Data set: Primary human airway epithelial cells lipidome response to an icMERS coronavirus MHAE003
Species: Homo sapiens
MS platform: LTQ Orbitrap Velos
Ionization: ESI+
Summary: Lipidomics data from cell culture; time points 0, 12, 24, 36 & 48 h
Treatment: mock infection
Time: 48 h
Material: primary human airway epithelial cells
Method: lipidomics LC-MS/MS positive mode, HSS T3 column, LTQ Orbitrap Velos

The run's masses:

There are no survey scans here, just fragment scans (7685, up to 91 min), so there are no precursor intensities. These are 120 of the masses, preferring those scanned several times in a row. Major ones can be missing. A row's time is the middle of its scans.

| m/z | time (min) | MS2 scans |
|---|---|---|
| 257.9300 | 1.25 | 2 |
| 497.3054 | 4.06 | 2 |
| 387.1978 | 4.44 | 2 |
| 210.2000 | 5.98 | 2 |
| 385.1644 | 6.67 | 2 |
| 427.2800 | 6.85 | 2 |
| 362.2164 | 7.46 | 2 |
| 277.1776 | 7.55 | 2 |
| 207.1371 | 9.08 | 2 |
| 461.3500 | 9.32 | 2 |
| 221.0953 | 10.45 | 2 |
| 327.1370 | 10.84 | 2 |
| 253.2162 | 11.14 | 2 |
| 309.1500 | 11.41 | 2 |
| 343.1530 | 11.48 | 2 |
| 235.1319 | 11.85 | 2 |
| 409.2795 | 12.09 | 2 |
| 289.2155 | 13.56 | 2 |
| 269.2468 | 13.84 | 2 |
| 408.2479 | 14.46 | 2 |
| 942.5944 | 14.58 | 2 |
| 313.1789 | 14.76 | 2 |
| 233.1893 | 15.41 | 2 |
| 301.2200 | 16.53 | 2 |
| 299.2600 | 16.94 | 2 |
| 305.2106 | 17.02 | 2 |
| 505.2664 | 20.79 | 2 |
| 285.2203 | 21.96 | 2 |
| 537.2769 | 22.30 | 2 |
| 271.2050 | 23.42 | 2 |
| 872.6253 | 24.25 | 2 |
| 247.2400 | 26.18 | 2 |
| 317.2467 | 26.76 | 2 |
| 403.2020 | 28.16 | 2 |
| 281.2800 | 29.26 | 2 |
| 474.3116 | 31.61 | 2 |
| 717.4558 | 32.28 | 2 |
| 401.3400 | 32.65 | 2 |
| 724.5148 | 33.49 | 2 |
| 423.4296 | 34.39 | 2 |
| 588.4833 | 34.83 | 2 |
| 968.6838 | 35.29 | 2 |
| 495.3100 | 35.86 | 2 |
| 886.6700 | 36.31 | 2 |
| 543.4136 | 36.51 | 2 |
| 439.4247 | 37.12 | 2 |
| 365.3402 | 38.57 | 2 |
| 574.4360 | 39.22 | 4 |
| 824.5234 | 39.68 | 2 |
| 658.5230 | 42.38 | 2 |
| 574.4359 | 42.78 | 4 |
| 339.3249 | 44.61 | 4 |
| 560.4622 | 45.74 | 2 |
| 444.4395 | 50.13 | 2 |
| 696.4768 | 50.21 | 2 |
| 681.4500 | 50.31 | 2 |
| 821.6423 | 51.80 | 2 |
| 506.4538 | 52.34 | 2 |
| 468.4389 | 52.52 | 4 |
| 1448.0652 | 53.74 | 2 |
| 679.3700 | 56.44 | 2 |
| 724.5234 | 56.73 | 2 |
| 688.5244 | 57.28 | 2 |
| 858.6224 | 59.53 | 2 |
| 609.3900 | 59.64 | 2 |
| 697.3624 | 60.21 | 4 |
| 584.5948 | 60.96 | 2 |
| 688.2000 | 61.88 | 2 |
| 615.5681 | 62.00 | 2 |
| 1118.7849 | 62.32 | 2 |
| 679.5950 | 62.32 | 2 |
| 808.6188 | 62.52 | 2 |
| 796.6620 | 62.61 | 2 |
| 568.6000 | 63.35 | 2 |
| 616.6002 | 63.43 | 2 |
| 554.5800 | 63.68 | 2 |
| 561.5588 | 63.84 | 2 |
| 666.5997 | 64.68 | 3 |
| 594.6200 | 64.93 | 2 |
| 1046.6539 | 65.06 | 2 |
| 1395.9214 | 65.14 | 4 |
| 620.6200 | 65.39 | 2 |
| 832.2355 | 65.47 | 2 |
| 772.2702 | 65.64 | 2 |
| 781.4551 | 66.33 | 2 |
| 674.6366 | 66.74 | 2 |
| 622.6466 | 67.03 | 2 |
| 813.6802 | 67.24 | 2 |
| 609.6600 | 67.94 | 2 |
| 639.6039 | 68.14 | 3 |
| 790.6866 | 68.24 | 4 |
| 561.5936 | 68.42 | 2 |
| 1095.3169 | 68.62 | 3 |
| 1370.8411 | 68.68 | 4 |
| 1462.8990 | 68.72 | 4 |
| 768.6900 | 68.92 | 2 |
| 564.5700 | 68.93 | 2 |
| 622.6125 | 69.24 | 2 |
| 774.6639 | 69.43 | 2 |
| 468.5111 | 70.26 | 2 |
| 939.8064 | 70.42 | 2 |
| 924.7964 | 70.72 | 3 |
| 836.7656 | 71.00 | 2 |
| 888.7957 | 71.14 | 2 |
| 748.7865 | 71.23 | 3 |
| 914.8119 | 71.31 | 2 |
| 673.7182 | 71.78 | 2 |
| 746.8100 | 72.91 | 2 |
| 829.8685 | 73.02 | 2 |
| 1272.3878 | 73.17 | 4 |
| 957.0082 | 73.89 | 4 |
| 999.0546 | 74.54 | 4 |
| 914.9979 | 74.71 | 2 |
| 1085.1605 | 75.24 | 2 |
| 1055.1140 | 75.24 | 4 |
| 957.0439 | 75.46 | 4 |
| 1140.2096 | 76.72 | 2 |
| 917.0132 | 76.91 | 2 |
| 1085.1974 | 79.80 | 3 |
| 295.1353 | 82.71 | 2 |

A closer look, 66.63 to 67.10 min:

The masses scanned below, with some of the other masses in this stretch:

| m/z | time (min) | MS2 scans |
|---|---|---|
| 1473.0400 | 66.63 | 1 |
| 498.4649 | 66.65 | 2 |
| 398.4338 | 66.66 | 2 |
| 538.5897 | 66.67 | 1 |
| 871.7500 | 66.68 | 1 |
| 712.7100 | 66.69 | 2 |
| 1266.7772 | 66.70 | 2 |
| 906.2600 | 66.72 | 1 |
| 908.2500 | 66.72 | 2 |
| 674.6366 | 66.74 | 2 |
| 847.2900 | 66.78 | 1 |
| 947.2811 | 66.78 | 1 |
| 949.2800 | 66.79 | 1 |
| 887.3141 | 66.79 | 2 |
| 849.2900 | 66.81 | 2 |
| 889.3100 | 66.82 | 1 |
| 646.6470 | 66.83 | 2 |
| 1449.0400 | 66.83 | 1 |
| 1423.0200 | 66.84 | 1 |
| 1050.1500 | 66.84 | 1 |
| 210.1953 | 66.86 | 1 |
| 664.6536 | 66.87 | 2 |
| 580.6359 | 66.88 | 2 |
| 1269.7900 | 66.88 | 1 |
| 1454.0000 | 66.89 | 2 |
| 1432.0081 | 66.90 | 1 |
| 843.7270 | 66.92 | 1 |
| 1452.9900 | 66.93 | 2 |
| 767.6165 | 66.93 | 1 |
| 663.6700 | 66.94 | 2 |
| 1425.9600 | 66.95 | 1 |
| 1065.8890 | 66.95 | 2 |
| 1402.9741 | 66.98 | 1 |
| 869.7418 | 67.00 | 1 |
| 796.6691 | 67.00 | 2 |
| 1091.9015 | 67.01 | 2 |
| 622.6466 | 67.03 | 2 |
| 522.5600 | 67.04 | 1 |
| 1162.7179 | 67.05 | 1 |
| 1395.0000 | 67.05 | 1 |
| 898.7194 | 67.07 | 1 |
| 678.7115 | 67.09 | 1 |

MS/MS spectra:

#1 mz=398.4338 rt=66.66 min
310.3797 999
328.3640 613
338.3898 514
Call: The ion is C26H56NO+. A better scan would help confirm this. Some main peaks are unassigned, so the spectrum may be mixed.

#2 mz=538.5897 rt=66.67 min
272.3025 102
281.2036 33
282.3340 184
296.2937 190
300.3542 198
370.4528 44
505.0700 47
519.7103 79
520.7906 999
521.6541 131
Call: Ion formula probably C36H76NO+. A better scan would help confirm this.

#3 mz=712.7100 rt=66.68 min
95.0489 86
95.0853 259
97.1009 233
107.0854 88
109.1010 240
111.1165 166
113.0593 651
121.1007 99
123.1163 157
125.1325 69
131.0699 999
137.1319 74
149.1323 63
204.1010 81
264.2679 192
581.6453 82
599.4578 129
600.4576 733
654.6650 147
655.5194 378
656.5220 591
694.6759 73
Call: Low-mass fragments fit 149.1323 C11H17+, 137.1319 C10H17+, 125.1325 C9H17+, 123.1163 C9H15+, 121.1007 C9H13+, 111.1165 C8H15+, 109.1010 C8H13+, 107.0854 C8H11+, 97.1009 C7H13+, 95.0853 C7H11+. Formula: undetermined. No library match.

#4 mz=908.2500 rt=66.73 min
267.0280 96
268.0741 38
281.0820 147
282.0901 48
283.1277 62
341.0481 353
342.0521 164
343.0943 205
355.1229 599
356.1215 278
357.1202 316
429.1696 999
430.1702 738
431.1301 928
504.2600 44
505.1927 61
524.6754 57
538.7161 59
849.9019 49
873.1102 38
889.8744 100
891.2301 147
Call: Likely siloxane background ion. A better scan would help confirm this.

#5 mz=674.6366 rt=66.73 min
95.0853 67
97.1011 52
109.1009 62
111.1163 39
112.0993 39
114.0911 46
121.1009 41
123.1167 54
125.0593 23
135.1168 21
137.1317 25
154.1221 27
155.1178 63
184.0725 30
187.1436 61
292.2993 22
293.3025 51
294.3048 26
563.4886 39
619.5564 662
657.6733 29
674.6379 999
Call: The ion is C42H85NNaO3+. Another ion of the same compound would help confirm this.

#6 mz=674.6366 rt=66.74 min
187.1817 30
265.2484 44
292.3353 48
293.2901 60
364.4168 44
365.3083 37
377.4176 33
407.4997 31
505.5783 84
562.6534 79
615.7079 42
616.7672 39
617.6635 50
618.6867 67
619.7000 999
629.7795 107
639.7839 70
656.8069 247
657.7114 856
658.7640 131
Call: The ion is C42H85NNaO3+. Another ion of the same compound would help confirm this.

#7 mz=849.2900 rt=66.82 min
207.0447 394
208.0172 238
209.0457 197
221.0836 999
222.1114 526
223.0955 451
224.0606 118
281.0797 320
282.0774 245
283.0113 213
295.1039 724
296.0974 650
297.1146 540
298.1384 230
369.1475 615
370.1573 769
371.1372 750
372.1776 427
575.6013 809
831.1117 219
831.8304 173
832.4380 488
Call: Likely siloxane background ion. A better scan would help confirm this.

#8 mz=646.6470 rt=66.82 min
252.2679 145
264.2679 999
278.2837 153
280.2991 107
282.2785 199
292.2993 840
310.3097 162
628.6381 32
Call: Cer 43:1;O2, C43H85NO3, [M+H-H2O]+; ceramide by its class-specific fragments.
Peak formulas, by exact mass:
252.2679 C17H34N+
264.2679 C18H34N+
278.2837 C19H36N+
280.2991 C19H38N+
282.2785 C18H36NO+
292.2993 C20H38N+
310.3097 C20H40NO+

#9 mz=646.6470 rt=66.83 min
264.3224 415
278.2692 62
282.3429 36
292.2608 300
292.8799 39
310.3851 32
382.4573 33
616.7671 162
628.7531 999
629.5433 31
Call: Ion formula probably C43H84NO2+. A better scan would help confirm this. Some main peaks are unassigned, so the spectrum may be mixed.

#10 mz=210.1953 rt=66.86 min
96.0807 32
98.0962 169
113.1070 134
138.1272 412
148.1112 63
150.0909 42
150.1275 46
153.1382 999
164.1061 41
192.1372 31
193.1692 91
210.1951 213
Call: Ion C12H24N3+, likely [M+H]+ of C12H23N3; structure open.
Peak formulas, by exact mass:
98.0962 C6H12N+
113.1070 C6H13N2+ (C6H11N lost)
138.1272 C9H16N+ (C3H8N2 lost)
150.1275 C10H16N+ (C2H8N2 lost)
153.1382 C9H17N2+ (C3H7N lost)
193.1692 C12H21N2+ (NH3 lost)
210.1951 C12H24N3+ (precursor)

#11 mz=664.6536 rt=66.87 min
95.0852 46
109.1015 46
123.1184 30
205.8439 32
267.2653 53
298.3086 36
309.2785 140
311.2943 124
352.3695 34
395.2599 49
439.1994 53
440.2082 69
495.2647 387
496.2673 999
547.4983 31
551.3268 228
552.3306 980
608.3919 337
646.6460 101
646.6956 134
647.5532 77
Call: Ion formula probably C43H86NO3+.

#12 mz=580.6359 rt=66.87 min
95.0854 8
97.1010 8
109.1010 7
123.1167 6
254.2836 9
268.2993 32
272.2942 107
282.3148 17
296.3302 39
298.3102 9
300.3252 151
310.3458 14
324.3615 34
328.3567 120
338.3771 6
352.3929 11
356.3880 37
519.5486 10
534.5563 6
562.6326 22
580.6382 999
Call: Ion C39H82NO+, likely [M+H]+ of C39H81NO; structure open.
Peak formulas, by exact mass:
95.0854 C7H11+
97.1010 C7H13+
109.1010 C8H13+
123.1167 C9H15+
254.2836 C17H36N+
268.2993 C18H38N+
272.2942 C17H38NO+
282.3148 C19H40N+
296.3302 C20H42N+
298.3102 C19H40NO+
300.3252 C19H42NO+
310.3458 C21H44N+
324.3615 C22H46N+
328.3567 C21H46NO+
352.3929 C24H50N+
356.3880 C23H50NO+
580.6382 C39H82NO+ (precursor)

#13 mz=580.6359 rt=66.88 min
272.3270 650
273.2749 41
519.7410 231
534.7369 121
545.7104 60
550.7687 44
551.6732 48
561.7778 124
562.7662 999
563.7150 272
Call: The ion is C39H82NO+. A better scan would help confirm this.

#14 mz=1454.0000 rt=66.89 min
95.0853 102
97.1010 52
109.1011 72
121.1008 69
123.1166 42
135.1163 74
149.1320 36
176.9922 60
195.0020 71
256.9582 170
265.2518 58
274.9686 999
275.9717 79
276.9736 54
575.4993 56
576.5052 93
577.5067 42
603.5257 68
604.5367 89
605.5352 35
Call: Ion formula probably C79H146NaO17P2+. What was isolated is the M+2 isotope of that ion.

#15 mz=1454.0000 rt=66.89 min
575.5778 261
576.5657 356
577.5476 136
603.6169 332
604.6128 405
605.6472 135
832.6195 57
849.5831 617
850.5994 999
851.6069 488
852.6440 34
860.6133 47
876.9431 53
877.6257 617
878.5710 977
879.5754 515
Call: Ion formula probably C79H146NaO17P2+. What was isolated is the M+2 isotope of that ion.

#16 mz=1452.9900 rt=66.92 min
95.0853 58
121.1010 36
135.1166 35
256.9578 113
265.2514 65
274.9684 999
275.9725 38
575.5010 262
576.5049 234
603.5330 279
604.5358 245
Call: Ion formula probably C79H146NaO17P2+. What was isolated is the M+1 isotope of that ion.

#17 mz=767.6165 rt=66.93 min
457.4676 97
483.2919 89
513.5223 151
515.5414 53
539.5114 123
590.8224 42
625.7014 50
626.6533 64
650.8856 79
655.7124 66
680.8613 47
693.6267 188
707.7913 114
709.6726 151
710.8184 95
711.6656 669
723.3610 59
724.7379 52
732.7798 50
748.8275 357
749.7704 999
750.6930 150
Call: Ion formula probably C47H84NaO6+. Another ion of the same compound would help confirm this. Some main peaks are unassigned, so the spectrum may be mixed.

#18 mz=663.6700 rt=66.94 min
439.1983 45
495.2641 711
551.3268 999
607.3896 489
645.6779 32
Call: Likely inorganic or metal-containing ion. A better scan would help confirm this.

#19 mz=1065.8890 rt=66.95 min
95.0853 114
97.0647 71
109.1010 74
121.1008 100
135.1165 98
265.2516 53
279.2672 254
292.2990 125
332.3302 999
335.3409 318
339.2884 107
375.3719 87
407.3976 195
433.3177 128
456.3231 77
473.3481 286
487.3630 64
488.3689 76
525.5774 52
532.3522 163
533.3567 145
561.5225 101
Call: Low-mass fragments fit 135.1165 C10H15+, 121.1008 C9H13+, 109.1010 C8H13+, 95.0853 C7H11+. Formula: undetermined. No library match.

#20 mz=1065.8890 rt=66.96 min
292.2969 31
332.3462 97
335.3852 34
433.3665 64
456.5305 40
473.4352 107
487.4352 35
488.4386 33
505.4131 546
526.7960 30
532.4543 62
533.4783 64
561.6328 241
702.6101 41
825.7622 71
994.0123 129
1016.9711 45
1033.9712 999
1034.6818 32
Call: Ion formula probably C63H122N2O8P+. Some main peaks are unassigned, so the spectrum may be mixed.

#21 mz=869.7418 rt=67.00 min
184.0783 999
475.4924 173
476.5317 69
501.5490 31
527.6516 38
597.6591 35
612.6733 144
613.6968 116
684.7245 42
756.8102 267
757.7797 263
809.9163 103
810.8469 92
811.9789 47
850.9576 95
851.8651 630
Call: Ion formula probably C51H102N2O6P+. Some main peaks are unassigned, so the spectrum may be mixed.

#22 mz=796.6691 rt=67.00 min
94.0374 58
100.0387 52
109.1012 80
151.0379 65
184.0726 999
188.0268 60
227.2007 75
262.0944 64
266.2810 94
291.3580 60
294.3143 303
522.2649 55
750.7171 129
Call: Low-mass fragments fit 109.1012 C8H13+, 100.0387 C4H6NO2+. Formula: undetermined. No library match.

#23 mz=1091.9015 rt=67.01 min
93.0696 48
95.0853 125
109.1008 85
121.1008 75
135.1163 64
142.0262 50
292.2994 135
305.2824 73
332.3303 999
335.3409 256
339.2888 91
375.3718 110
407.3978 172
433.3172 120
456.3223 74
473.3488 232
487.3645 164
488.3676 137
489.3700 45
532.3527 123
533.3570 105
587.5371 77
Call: Low-mass fragments fit 135.1163 C10H15+, 121.1008 C9H13+, 109.1008 C8H13+, 95.0853 C7H11+. Formula: undetermined. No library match.

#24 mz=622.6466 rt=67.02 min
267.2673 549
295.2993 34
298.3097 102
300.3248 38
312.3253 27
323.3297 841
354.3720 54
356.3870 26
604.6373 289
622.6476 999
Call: Ion formula probably C41H84NO2+.
Peak formulas, by exact mass:
267.2673 C18H35O+
295.2993 C20H39O+
298.3097 C19H40NO+
300.3248 C19H42NO+
323.3297 C22H43O+
354.3720 C23H48NO+
604.6373 C41H82NO+ (H2O lost)
622.6476 C41H84NO2+ (precursor)

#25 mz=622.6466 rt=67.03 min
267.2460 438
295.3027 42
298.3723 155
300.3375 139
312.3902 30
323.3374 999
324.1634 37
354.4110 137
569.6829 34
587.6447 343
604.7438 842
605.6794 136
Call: Ion formula probably C41H84NO2+. A better scan would help confirm this. Some main peaks are unassigned, so the spectrum may be mixed.

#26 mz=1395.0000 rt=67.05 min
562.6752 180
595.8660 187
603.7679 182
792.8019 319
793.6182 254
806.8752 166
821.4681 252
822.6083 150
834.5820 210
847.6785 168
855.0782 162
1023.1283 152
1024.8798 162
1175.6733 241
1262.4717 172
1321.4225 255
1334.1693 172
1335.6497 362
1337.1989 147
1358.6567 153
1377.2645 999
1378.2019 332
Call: Ion formula probably C75H146NO17P2+. Some main peaks are unassigned, so the spectrum may be mixed.

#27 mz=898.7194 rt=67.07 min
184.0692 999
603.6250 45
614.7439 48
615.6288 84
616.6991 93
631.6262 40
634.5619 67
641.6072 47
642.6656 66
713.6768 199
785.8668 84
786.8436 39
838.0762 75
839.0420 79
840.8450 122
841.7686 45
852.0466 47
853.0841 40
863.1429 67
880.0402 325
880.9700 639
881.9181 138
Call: Ion formula probably C52H101NO8P+.

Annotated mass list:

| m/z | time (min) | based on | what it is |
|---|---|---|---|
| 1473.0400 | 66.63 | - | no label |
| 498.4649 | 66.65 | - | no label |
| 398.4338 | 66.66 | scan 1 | probably C26H56NO+ (the spectrum may be mixed) |
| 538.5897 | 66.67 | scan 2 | tentatively C36H76NO+ |
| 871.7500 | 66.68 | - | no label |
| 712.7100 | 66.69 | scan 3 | no label |
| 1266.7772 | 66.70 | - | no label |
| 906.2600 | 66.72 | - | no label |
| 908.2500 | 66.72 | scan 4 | probably a siloxane background ion |
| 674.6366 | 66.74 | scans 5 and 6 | probably C42H85NNaO3+ |
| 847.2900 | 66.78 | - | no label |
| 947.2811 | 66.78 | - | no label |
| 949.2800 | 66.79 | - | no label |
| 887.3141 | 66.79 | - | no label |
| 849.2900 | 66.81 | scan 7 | probably a siloxane background ion |
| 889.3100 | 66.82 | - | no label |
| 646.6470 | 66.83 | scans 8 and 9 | Cer 43:1;O2, C43H85NO3 [M+H-H2O]+ |
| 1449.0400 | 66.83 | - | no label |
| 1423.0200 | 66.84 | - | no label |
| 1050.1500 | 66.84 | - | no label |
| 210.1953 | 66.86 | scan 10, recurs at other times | probably C12H23N3 [M+H]+ (perhaps background, or a peak's tail) |
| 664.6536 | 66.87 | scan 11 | tentatively C43H86NO3+ |
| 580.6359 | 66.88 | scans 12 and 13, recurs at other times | probably C39H81NO [M+H]+ (perhaps background, or a peak's tail) |
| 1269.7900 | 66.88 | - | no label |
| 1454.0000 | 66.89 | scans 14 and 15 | perhaps an isotope peak of C79H146NaO17P2+ |
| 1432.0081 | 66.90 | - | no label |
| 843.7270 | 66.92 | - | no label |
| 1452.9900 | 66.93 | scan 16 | perhaps an isotope peak of C79H146NaO17P2+ |
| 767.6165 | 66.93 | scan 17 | tentatively C47H84NaO6+ (the spectrum may be mixed) |
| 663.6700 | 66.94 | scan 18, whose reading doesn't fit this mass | no label |
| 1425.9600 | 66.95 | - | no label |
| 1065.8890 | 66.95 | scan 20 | tentatively C63H122N2O8P+ (the spectrum may be mixed) |
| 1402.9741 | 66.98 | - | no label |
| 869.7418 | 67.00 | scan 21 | tentatively C51H102N2O6P+ (the spectrum may be mixed) |
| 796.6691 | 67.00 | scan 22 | no label |
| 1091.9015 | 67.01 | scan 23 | no label |
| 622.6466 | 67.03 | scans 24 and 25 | tentatively C41H84NO2+ |
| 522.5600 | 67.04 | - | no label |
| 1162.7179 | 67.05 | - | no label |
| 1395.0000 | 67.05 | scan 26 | tentatively C75H146NO17P2+ (the spectrum may be mixed) |
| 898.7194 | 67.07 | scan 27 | tentatively C52H101NO8P+ |
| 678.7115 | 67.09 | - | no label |